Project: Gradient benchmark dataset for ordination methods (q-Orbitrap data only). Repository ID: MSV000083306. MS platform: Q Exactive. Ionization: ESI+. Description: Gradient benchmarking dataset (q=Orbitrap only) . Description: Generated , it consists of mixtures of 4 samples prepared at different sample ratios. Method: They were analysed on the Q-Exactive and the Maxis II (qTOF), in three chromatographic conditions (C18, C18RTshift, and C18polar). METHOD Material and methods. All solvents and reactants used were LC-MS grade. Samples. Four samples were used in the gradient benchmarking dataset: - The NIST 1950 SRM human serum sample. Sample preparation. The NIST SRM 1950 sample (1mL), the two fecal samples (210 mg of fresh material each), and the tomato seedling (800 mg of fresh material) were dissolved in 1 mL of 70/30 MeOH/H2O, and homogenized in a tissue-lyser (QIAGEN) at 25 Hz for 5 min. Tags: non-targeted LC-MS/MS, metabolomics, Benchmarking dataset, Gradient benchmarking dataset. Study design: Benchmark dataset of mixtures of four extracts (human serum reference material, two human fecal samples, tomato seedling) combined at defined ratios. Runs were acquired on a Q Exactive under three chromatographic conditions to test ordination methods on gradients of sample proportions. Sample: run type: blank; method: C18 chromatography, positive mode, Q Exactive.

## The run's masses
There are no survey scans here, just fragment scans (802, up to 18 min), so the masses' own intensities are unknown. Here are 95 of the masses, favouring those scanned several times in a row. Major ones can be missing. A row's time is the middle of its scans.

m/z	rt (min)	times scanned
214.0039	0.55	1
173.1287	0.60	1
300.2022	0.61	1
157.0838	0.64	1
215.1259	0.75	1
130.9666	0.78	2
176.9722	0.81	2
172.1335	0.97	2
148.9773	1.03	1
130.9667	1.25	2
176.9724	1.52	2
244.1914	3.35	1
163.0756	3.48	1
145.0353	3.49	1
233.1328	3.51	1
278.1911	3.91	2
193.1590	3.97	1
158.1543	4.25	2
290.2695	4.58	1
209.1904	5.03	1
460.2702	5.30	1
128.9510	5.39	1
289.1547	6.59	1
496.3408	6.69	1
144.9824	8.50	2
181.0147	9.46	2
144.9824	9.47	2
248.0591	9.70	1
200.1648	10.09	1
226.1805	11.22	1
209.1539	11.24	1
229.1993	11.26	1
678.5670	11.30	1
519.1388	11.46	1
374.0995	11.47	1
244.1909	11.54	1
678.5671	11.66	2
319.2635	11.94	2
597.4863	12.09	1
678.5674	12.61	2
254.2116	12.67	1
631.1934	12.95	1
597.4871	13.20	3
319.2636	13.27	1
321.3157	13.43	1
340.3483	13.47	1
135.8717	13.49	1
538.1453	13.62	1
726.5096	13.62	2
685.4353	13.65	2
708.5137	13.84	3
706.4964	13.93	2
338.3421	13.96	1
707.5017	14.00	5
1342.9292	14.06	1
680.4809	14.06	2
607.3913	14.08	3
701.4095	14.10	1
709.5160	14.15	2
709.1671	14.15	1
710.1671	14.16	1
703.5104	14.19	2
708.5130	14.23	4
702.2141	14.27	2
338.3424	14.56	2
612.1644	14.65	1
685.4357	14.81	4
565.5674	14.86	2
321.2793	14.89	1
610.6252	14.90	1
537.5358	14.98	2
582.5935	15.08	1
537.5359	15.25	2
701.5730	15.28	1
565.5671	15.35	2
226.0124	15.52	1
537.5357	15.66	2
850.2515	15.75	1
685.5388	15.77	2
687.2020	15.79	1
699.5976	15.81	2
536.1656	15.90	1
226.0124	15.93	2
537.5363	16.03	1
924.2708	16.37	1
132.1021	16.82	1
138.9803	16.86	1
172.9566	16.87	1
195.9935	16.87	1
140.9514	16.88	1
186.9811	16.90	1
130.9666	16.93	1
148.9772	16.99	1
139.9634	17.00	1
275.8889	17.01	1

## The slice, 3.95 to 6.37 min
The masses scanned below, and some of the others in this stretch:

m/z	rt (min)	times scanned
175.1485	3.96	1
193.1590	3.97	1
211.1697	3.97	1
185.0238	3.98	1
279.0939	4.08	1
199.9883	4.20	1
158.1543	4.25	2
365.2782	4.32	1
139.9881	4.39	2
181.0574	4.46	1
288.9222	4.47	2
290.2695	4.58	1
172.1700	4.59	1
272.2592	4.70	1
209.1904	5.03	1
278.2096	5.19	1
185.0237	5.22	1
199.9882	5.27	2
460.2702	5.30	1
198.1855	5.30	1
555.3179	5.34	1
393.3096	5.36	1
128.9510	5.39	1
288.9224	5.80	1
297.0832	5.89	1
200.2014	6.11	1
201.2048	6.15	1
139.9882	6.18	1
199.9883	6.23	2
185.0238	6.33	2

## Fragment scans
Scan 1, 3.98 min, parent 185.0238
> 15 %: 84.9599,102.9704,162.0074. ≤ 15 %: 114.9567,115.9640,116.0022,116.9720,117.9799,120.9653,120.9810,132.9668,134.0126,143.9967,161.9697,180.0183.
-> Reads as calcium adduct ion (CaC5H9N2O3+). Estimated probability 0.93.

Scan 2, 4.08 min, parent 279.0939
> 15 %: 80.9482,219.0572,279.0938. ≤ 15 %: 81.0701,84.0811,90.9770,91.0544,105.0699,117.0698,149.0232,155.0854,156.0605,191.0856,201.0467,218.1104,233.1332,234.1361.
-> Tentative composition C18H16OP+.

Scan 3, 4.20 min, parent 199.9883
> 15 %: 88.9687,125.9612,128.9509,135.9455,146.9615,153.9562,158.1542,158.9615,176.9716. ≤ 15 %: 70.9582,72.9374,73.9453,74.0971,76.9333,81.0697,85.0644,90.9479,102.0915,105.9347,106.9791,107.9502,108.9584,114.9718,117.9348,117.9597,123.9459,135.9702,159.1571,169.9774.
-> Reads as inorganic or metal-containing ion. Estimated probability 0.80.

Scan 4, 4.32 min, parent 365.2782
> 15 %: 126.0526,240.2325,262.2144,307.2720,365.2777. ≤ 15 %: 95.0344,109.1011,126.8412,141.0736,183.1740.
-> [M+Na]+ of C19H38N2O3; probably Lauramidopropyl betaine, CCCCCCCCCCCC(=O)NCCC[N+](C)(C)CC(=O)[O-] or a near isomer. Estimated probability 0.70. Class: Carboxylic acids and derivatives.
Peaks:
- 365.2777 = C19H38N2NaO3+ (precursor)
- 307.2720 = C17H36N2NaO+ (C2H2O2 lost)
- 262.2144 = C15H29NNaO+
- 240.2325 = C15H30NO+
- 183.1740 = C12H23O+
- 126.0526 = C4H9NNaO2+
- 109.1011 = C8H13+

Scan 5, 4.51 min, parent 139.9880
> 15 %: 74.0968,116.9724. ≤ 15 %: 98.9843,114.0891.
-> Reads as inorganic or metal-containing ion. This scan alone may not settle the call. Estimated probability 0.78.

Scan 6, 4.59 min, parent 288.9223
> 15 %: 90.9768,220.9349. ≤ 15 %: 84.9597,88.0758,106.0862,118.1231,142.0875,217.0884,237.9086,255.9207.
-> Reads as inorganic or metal-containing ion. Estimated probability 0.80.

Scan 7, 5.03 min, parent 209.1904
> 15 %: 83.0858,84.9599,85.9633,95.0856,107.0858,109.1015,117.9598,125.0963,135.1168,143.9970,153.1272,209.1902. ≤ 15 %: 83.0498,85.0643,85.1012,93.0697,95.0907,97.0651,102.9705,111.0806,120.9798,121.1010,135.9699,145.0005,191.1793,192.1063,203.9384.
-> Composition C14H25O+; not identified further. Estimated probability 0.97.
Peaks:
- 209.1902 = C14H25O+ (precursor)
- 191.1793 = C14H23+ (H2O lost)
- 153.1272 = C10H17O+ (C4H8 lost)
- 135.1168 = C10H15+ (C4H10O lost)
- 125.0963 = C8H13O+ (C6H12 lost)
- 121.1010 = C9H13+ (C5H12O lost)
- 111.0806 = C7H11O+ (C7H14 lost)
- 109.1015 = C8H13+
- 107.0858 = C8H11+
- 97.0651 = C6H9O+
- 95.0856 = C7H11+
- 93.0697 = C7H9+
- 85.1012 = C6H13+
- 85.0643 = C5H9O+
- 83.0858 = C6H11+
- 83.0498 = C5H7O+

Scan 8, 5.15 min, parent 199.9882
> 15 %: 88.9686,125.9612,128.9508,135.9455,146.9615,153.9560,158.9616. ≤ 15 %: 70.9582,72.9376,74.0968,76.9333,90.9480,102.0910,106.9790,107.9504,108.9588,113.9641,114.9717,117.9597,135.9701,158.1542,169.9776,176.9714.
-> Reads as inorganic or metal-containing ion. Estimated probability 0.80.

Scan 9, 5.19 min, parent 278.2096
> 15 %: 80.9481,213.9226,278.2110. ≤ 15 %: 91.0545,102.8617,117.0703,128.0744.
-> Unknown.

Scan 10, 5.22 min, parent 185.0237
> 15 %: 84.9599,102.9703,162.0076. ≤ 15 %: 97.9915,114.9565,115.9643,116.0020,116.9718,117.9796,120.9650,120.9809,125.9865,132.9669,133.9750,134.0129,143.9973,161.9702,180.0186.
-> Reads as calcium adduct ion (CaC5H9N2O3+). Estimated probability 0.93.

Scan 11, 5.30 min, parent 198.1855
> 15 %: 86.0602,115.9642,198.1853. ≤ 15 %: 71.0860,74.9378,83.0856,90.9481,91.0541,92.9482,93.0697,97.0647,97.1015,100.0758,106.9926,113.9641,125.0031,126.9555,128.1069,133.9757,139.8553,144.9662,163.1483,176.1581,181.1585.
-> Tentative composition C12H24NO+. The call may need more than this one scan.

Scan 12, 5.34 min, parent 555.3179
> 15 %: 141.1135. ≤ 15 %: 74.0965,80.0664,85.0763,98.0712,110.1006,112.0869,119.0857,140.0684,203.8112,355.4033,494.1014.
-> By mass alone: 141.1135 C6H13N4+, 119.0857 C9H11+, 112.0869 C5H10N3+, 98.0712 C4H8N3+, 85.0763 C4H9N2+.

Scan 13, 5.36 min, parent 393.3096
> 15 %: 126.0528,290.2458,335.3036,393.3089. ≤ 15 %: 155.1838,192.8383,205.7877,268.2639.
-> [M+Na]+ of C21H42N2O3; probably Myristamidopropyl betaine, CCCCCCCCCCCCCC(=O)NCCC[N+](C)(C)CC(=O)[O-] or a near isomer. Estimated probability 0.74. Class: Carboxylic acids and derivatives.
Peaks:
- 393.3089 = C21H42N2NaO3+ (precursor)
- 335.3036 = C19H40N2NaO+ (C2H2O2 lost)
- 290.2458 = C17H33NNaO+
- 268.2639 = C17H34NO+
- 126.0528 = C4H9NNaO2+

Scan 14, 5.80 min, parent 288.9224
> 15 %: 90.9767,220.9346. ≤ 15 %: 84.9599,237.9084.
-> Reads as inorganic or metal-containing ion. Estimated probability 0.80.

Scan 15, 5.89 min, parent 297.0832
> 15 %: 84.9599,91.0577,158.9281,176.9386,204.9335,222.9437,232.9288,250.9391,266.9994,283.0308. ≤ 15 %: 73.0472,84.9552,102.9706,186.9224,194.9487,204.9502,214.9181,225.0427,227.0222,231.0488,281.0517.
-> Reads as iron adduct ion (FeC10H25O4S+). Estimated probability 0.56.

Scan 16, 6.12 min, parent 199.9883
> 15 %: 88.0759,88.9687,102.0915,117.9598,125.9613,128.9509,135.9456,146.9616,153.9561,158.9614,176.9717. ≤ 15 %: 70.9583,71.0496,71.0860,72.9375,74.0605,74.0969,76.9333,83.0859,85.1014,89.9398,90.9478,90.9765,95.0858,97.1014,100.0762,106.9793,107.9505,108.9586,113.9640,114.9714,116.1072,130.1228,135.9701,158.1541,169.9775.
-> Reads as inorganic or metal-containing ion. Estimated probability 0.80.

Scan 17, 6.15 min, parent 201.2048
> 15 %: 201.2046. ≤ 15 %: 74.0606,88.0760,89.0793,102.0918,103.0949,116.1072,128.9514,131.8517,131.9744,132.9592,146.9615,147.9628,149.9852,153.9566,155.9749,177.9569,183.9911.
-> Tentative composition C12H26NO+. What was isolated is the M+1 isotope of that ion.

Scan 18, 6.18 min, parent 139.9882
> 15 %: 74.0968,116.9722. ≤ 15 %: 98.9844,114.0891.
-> Reads as inorganic or metal-containing ion. This scan alone may not settle the call. Estimated probability 0.78.

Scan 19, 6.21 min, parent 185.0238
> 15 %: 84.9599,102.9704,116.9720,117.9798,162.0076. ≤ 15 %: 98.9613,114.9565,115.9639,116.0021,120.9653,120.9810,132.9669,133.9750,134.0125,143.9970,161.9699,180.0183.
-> Reads as calcium adduct ion (CaC5H9N2O3+). Estimated probability 0.93.

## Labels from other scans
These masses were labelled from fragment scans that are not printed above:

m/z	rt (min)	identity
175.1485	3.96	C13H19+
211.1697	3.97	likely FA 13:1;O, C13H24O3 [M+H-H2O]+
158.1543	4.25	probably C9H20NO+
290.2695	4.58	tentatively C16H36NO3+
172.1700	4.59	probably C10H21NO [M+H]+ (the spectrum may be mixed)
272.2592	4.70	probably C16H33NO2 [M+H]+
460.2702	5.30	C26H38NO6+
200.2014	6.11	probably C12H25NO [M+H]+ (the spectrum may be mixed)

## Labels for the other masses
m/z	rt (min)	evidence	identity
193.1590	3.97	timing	probably [M+H-2H2O]+ of the molecule that gives 211.1697 (likely FA 13:1;O)
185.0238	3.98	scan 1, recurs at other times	probably a calcium adduct ion (perhaps background, or a peak's tail)
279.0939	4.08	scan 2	tentatively C18H16OP+
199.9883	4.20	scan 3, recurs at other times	probably an inorganic or metal-containing ion (perhaps background, or a peak's tail)
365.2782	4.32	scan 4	likely Lauramidopropyl betaine or an isomer, C19H38N2O3 [M+Na]+, usually a lab contaminant
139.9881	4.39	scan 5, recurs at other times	probably an inorganic or metal-containing ion (perhaps background, or a peak's tail)
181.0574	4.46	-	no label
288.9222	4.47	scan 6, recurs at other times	probably an inorganic or metal-containing ion (perhaps background, or a peak's tail)
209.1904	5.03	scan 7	C14H25O+
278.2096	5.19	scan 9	no label
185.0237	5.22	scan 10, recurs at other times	probably a calcium adduct ion (perhaps background, or a peak's tail)
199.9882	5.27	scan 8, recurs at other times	probably an inorganic or metal-containing ion (perhaps background, or a peak's tail)
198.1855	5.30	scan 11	tentatively C12H24NO+
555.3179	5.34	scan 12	no label
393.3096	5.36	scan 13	likely Myristamidopropyl betaine or an isomer, C21H42N2O3 [M+Na]+, usually a lab contaminant
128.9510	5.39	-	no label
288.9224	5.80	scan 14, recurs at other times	probably an inorganic or metal-containing ion (perhaps background, or a peak's tail)
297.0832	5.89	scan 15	probably an iron adduct ion
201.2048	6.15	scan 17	perhaps an isotope peak of C12H26NO+
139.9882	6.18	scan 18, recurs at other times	probably an inorganic or metal-containing ion (perhaps background, or a peak's tail)
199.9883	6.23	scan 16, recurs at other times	probably an inorganic or metal-containing ion (perhaps background, or a peak's tail)
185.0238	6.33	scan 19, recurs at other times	probably a calcium adduct ion (perhaps background, or a peak's tail)

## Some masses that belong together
- At 3.97 min, 2 masses probably come from one molecule, likely FA 13:1;O (C13H24O3): 211.1697 [M+H-H2O]+ and 193.1590 [M+H-2H2O]+.